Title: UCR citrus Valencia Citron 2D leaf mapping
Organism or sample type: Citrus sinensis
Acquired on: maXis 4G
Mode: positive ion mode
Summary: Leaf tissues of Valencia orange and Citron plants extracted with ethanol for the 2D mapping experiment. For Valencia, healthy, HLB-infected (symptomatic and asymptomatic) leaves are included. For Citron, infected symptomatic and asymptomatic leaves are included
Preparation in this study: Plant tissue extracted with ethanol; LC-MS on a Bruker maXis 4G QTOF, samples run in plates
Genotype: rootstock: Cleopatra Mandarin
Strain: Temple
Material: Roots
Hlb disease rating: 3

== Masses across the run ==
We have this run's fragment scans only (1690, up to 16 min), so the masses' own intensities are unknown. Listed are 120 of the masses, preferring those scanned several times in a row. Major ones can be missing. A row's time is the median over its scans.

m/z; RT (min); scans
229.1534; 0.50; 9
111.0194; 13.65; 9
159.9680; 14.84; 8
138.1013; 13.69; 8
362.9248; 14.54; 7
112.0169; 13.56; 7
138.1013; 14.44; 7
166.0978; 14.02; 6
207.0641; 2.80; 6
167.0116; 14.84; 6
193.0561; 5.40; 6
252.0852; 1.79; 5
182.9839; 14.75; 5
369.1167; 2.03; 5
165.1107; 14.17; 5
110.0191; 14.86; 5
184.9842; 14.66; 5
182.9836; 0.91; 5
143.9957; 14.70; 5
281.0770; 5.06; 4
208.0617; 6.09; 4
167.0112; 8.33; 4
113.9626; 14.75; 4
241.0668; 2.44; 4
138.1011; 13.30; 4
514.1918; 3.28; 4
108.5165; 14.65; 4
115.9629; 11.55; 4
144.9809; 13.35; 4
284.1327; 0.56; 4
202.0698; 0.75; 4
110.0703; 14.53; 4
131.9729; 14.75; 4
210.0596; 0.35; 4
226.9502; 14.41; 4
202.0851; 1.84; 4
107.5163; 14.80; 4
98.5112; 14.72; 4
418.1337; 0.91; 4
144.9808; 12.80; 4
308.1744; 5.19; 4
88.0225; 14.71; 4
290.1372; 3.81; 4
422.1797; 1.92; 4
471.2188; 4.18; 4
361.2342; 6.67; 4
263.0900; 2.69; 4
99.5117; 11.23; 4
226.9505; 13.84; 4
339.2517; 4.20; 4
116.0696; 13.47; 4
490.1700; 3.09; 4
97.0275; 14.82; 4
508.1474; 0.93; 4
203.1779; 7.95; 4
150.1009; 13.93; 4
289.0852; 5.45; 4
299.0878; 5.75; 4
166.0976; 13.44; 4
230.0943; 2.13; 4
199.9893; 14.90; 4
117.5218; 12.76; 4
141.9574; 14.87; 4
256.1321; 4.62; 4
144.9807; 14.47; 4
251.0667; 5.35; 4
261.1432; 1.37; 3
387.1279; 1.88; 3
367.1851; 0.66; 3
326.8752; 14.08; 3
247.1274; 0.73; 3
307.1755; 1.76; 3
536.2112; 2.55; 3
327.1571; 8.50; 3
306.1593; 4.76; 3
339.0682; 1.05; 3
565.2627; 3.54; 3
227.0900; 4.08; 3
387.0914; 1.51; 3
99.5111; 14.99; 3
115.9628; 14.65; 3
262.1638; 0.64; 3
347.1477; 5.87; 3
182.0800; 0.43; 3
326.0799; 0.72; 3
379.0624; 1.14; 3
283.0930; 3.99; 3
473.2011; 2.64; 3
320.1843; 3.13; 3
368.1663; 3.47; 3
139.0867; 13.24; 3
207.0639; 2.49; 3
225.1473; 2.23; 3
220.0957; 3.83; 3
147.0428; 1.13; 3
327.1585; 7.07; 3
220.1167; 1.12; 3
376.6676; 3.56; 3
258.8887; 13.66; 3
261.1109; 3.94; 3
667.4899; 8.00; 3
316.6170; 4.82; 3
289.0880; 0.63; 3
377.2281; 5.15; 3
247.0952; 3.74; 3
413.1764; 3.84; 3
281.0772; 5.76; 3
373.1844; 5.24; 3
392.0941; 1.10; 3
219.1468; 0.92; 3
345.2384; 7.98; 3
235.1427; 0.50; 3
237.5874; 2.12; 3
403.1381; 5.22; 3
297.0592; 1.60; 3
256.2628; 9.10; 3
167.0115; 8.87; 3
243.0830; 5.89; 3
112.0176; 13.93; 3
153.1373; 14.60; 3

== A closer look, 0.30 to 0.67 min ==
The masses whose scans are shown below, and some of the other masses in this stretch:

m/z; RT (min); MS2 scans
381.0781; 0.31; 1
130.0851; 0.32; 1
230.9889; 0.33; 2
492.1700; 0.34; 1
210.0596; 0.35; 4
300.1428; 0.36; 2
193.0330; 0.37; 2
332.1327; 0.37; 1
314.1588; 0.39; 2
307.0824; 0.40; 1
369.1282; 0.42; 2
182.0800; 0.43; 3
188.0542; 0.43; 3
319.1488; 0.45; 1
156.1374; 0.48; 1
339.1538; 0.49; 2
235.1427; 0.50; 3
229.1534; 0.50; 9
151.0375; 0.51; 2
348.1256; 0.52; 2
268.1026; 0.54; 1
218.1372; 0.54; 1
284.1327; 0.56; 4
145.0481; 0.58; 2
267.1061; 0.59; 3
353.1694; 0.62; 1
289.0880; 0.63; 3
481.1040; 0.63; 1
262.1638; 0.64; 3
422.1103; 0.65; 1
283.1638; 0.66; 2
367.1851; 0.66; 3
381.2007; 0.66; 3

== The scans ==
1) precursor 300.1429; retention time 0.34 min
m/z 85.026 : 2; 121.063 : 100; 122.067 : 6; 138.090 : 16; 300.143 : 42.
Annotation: C14H22NO6+; most likely C14H21NO6 as [M+H]+. No structure assigned. Confidence 0.99.
Annotated peaks: m/z 121.063 C8H9O+ | m/z 138.090 C8H12NO+ | m/z 300.143 C14H22NO6+ precursor
Possible structures for C14H21NO6 [M+H]+ (probability): NCCc1ccc(OC2OC(CO)C(O)C(O)C2O)cc1 (in silico) (15%) | not listed (85%)

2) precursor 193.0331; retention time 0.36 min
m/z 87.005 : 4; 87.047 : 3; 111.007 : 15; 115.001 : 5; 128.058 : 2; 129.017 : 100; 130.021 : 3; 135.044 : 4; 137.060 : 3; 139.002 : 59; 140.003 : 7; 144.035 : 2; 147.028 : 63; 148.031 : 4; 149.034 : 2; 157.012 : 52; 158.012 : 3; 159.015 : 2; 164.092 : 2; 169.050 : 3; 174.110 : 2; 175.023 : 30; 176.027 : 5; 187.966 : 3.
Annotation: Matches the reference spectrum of Citric acid. Formula C6H8O7, ion [M+H]+, structure O=C(O)CC(O)(CC(=O)O)C(=O)O. Compound class: Organic acids and derivatives > Carboxylic acids and derivatives.
Annotated peaks: m/z 111.007 C5H3O3+ | m/z 129.017 C5H5O4+ loss of CH2O2 + H2O | m/z 147.028 C5H7O5+ loss of CH2O2 | m/z 157.012 C6H5O5+ loss of 2 H2O | m/z 175.023 C6H7O6+ loss of H2O

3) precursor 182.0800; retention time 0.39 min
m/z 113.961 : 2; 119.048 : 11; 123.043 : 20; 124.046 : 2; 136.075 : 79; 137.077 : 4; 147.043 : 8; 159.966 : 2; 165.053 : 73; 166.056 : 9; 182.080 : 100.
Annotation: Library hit: Tyrosine; C9H11NO3; [M+H]+; c1(CC(N)C(=O)O)ccc(O)cc1. (Organic acids and derivatives > Carboxylic acids and derivatives).
Annotated peaks: m/z 119.048 C8H7O+ loss of CH5NO2 | m/z 123.043 C7H7O2+ loss of C2H5NO | m/z 136.075 C8H10NO+ loss of CH2O2 | m/z 147.043 C9H7O2+ loss of H2O + NH3 | m/z 165.053 C9H9O3+ loss of NH3 | m/z 182.080 C9H12NO3+ precursor

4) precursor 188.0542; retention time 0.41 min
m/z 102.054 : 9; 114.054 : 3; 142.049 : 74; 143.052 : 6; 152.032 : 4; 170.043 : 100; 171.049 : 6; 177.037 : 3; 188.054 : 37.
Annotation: Ion formula C7H10NO5+; adduct and structure open. Confidence 1.00. Class: Carboxylic acids and derivatives.
Annotated peaks: m/z 102.054 C4H8NO2+ loss of C3H2O3 | m/z 142.049 C6H8NO3+ loss of CH2O2 | m/z 170.043 C7H8NO4+ loss of H2O | m/z 188.054 C7H10NO5+ precursor
Possible structures for C7H9NO5 [M+H]+ (probability): Macpca, O=C(O)CC(=O)NC1(C(=O)O)CC1 (25%) | not listed (75%)

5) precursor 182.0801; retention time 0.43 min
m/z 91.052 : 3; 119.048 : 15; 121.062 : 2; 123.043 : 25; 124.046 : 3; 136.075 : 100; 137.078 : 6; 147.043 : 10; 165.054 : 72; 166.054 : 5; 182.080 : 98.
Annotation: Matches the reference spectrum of Tyrosine. Formula C9H11NO3, ion [M+H]+, structure NC(Cc1ccc(O)cc1)C(=O)O. Regioisomers cannot be ruled out by MS2.
Annotated peaks: m/z 119.048 C8H7O+ loss of CH5NO2 | m/z 123.043 C7H7O2+ loss of C2H5NO | m/z 136.075 C8H10NO+ loss of CH2O2 | m/z 147.043 C9H7O2+ loss of H2O + NH3 | m/z 165.054 C9H9O3+ loss of NH3 | m/z 182.080 C9H12NO3+ precursor

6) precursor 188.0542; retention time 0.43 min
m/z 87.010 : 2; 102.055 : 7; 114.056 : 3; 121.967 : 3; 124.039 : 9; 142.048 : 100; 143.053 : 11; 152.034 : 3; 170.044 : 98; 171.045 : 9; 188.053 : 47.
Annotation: Ion formula C7H10NO5+; adduct and structure open. Confidence 1.00. Class: Carboxylic acids and derivatives.
Annotated peaks: m/z 102.055 C4H8NO2+ loss of C3H2O3 | m/z 124.039 C6H6NO2+ loss of CH2O2 + H2O | m/z 142.048 C6H8NO3+ loss of CH2O2 | m/z 170.044 C7H8NO4+ loss of H2O | m/z 188.053 C7H10NO5+ precursor
Possible structures for C7H9NO5 [M+H]+ (probability): Macpca, O=C(O)CC(=O)NC1(C(=O)O)CC1 (25%) | not listed (75%)

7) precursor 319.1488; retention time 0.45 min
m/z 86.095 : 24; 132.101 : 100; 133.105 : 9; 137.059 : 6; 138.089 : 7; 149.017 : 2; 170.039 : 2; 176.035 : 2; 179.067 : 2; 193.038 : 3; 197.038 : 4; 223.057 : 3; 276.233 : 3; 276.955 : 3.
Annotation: Tentative composition C13H23N2O7+. Confidence 0.57. Class: Carboxylic acids and derivatives.
Annotated peaks: m/z 86.095 C5H12N+ | m/z 132.101 C6H14NO2+ | m/z 137.059 C8H9O2+

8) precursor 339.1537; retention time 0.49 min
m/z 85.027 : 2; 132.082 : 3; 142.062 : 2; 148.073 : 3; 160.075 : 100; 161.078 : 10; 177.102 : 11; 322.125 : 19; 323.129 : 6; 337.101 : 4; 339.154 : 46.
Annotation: C16H23N2O6+; most likely C16H22N2O6 as [M+H]+. No structure assigned. Confidence 0.98.
Annotated peaks: m/z 160.075 C10H10NO+ | m/z 177.102 C10H13N2O+ | m/z 322.125 C16H20NO6+ loss of NH3 | m/z 339.154 C16H23N2O6+ precursor
Possible structures for C16H22N2O6 [M+H]+ (probability): NCCc1c[nH]c2ccc(OC3OC(CO)C(O)C(O)C3O)cc12 (in silico) (9%) | NCCc1cn(C2CC(O)C(O)C(O)(CO)O2)c2ccc(O)cc12 (3%) | NCCc1c[nH]c2cc(OC3OC(CO)C(O)C(O)C3O)ccc12 (in silico) (3%) | not listed (85%)

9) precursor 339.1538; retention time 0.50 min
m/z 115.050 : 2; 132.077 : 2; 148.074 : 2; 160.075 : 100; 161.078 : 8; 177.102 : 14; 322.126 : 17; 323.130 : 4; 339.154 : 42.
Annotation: C16H23N2O6+; most likely C16H22N2O6 as [M+H]+. No structure assigned. Confidence 0.99.
Annotated peaks: m/z 160.075 C10H10NO+ | m/z 177.102 C10H13N2O+ | m/z 322.126 C16H20NO6+ loss of NH3 | m/z 339.154 C16H23N2O6+ precursor
Possible structures for C16H22N2O6 [M+H]+ (probability): NCCc1c[nH]c2ccc(OC3OC(CO)C(O)C(O)C3O)cc12 (in silico) (9%) | NCCc1cn(C2CC(O)C(O)C(O)(CO)O2)c2ccc(O)cc12 (3%) | NCCc1c[nH]c2cc(OC3OC(CO)C(O)C(O)C3O)ccc12 (in silico) (3%) | not listed (85%)

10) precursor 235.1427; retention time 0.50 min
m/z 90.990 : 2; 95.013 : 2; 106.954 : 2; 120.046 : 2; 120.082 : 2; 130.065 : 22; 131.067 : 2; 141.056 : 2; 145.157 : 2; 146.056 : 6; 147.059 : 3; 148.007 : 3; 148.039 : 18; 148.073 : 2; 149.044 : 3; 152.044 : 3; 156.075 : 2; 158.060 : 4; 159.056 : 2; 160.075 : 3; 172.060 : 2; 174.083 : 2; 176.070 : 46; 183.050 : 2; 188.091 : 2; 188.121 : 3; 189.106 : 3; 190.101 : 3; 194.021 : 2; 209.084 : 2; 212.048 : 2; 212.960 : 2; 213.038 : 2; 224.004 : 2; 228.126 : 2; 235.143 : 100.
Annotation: Ion formula C13H19N2O2+; adduct and structure open. Confidence 0.93.
Annotated peaks: m/z 95.013 C5H3O2+ | m/z 148.039 C8H6NO2+ loss of C5H13N | m/z 160.075 C10H10NO+ loss of C3H9NO | m/z 176.070 C10H10NO2+ loss of C3H9N | m/z 235.143 C13H19N2O2+ precursor

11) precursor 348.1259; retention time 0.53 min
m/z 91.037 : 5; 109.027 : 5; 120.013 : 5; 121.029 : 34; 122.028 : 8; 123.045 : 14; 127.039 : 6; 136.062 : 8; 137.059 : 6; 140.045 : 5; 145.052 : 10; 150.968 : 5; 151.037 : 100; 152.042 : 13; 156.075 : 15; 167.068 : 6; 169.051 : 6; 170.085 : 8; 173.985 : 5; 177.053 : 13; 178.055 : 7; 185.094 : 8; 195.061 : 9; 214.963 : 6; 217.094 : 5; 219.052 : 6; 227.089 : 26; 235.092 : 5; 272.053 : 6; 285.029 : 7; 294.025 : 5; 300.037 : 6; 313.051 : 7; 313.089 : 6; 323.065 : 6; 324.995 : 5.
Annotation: Ion formula C14H22NO9+; adduct and structure open. Confidence 0.93.
Annotated peaks: m/z 109.027 C6H5O2+ | m/z 127.039 C6H7O3+ | m/z 137.059 C8H9O2+ | m/z 151.037 C8H7O3+ | m/z 167.068 C9H11O3+ | m/z 177.053 C10H9O3+ | m/z 185.094 C13H13O+ | m/z 227.089 C11H15O5+ | m/z 313.089 C14H17O8+ loss of H2O + NH3
Possible structures for C14H18O9 [M+NH4]+ (probability): Phenylacetic acid + 2O, O-Hex, O=C(O)Cc1cc(O)ccc1OC1OC(CO)C(O)C(O)C1O (14%) | O=C(O)Cc1ccc(O)cc1OC1OC(CO)C(O)C(O)C1O (5%) | not listed (81%)

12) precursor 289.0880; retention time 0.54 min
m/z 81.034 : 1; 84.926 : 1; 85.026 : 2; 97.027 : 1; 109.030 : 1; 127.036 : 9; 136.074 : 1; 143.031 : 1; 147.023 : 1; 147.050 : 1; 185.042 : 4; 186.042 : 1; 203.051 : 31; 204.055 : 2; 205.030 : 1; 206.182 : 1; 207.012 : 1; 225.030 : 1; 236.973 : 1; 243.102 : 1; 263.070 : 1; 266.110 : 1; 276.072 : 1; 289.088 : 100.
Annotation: C10H18NaO8+; most likely C10H18O8 as [M+Na]+. No structure assigned. Confidence 0.96. Class: Organooxygen compounds.
Annotated peaks: m/z 85.026 C2H6NaO2+ | m/z 127.036 C4H8NaO3+ | m/z 203.051 C6H12NaO6+ loss of C4H6O2 | m/z 289.088 C10H18NaO8+ precursor
Possible structures for C10H18O8 [M+Na]+ (probability): CC(C)(OC1OC(CO)C(O)C(O)C1O)C(=O)O (46%) | CC(C)(O)C(=O)OC1OC(CO)C(O)C(O)C1O (in silico) (4%) | not listed (50%)

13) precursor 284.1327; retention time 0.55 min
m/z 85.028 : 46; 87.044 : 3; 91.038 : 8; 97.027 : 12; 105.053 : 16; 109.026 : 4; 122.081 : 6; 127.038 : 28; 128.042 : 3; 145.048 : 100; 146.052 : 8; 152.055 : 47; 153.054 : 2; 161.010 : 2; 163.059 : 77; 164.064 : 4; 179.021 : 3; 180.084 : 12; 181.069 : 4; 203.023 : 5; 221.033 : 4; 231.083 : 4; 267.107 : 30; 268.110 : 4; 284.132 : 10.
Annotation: Appears at about the same time as scan 12, and together they fit one molecule, C10H18O8, as [M+Na]+ there and [M+NH4]+ here. The ion is then C10H22NO8+.
Annotated peaks: m/z 85.028 C4H5O2+ | m/z 91.038 C3H7O3+ | m/z 97.027 C5H5O2+ | m/z 105.053 C4H9O3+ | m/z 127.038 C6H7O3+ | m/z 145.048 C6H9O4+ | m/z 163.059 C6H11O5+ | m/z 181.069 C6H13O6+ | m/z 267.107 C10H19O8+ loss of NH3 | m/z 284.132 C10H22NO8+ precursor

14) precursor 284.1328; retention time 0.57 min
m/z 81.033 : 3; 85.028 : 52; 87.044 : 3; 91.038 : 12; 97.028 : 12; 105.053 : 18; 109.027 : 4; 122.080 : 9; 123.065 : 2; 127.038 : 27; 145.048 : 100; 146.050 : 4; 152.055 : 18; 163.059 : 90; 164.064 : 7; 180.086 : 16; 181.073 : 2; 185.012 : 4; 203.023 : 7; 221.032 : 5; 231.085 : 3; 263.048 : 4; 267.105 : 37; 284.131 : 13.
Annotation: Elutes with scan 12, and the two masses fit one molecule, C10H18O8, as [M+Na]+ there and [M+NH4]+ here. That would make the ion C10H22NO8+.
Annotated peaks: m/z 85.028 C4H5O2+ | m/z 91.038 C3H7O3+ | m/z 97.028 C5H5O2+ | m/z 105.053 C4H9O3+ | m/z 127.038 C6H7O3+ | m/z 145.048 C6H9O4+ | m/z 152.055 C4H10NO5+ | m/z 163.059 C6H11O5+ | m/z 180.086 C6H14NO5+ | m/z 267.105 C10H19O8+ loss of NH3 | m/z 284.131 C10H22NO8+ precursor

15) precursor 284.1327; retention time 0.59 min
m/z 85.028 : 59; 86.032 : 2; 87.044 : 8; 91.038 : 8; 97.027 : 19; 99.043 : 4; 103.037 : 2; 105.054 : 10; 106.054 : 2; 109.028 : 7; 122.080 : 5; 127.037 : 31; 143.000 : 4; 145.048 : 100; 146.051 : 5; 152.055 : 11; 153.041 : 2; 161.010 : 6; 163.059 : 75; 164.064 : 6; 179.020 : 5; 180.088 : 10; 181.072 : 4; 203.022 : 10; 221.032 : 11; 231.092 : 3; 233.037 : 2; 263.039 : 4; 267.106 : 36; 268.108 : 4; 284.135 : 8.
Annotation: Appears at about the same time as scan 12, and the two masses fit one molecule, C10H18O8, as [M+Na]+ there and [M+NH4]+ here. That would make the ion C10H22NO8+.
Annotated peaks: m/z 85.028 C4H5O2+ | m/z 87.044 C4H7O2+ | m/z 91.038 C3H7O3+ | m/z 97.027 C5H5O2+ | m/z 99.043 C5H7O2+ | m/z 105.054 C4H9O3+ | m/z 109.028 C6H5O2+ | m/z 127.037 C6H7O3+ | m/z 145.048 C6H9O4+ | m/z 163.059 C6H11O5+ | m/z 267.106 C10H19O8+ loss of NH3 | m/z 284.135 C10H22NO8+ precursor

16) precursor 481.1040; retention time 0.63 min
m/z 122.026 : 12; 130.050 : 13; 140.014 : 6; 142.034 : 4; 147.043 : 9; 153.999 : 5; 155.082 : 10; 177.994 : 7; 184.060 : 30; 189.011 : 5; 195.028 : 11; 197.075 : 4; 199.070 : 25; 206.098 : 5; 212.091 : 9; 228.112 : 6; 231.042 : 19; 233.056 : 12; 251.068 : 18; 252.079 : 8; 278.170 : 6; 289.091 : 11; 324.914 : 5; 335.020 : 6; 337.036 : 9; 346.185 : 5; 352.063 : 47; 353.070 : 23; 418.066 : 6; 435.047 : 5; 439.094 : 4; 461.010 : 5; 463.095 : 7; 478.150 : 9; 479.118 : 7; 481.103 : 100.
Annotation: Tentative formulas, best first: C24H21N2O7S+ 0.22. Losses from the precursor: H2O to 463.095, C5H7NO3 to 352.063.

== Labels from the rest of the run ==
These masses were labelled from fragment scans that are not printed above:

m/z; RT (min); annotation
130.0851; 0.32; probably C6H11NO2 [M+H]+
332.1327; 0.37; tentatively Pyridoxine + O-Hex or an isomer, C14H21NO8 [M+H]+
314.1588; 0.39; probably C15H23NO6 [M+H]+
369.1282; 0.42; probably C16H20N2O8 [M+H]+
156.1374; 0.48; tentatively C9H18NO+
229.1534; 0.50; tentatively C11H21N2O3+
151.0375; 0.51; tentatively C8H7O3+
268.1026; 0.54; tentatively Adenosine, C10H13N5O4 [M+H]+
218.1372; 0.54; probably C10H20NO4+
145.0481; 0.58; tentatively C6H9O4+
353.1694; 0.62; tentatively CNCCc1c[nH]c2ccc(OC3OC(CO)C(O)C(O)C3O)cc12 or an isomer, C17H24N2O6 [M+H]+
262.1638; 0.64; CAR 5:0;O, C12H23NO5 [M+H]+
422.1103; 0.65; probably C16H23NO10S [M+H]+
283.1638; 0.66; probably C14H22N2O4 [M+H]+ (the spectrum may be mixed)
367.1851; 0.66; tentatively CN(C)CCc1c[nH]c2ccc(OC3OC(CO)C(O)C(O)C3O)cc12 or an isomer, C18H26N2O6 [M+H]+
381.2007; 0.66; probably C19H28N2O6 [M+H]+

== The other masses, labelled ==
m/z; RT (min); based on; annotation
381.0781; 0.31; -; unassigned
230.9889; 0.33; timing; probably [M+K]+ of the molecule that gives 193.0330 (putatively Citric acid)
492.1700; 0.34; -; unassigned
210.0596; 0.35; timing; probably [M+NH4]+ of the molecule that gives 193.0330 (putatively Citric acid)
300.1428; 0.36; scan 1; probably C14H21NO6 [M+H]+
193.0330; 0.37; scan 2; putatively Citric acid, C6H8O7 [M+H]+
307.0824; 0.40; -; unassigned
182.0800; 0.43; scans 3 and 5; putatively Tyrosine, C9H11NO3 [M+H]+
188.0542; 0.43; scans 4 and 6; C7H10NO5+
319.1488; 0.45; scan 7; tentatively C13H23N2O7+
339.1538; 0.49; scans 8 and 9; probably C16H22N2O6 [M+H]+
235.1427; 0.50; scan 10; C13H19N2O2+
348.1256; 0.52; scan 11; C14H22NO9+
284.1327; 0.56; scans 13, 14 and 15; probably C10H18O8 [M+NH4]+
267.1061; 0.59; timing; probably [M+H]+ of the molecule that gives 284.1327 (C10H18O8)
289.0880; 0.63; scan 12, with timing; probably [M+Na]+ of the molecule that gives 284.1327 (C10H18O8)
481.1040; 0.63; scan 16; unassigned

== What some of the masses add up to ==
- At 0.37 min, 3 masses probably come from one molecule, putatively Citric acid (C6H8O7): 193.0330 [M+H]+, 210.0596 [M+NH4]+ and 230.9889 [M+K]+.
- At 0.56 min, 3 masses probably come from one molecule, C10H18O8: 284.1327 [M+NH4]+, 267.1061 [M+H]+ and 289.0880 [M+Na]+.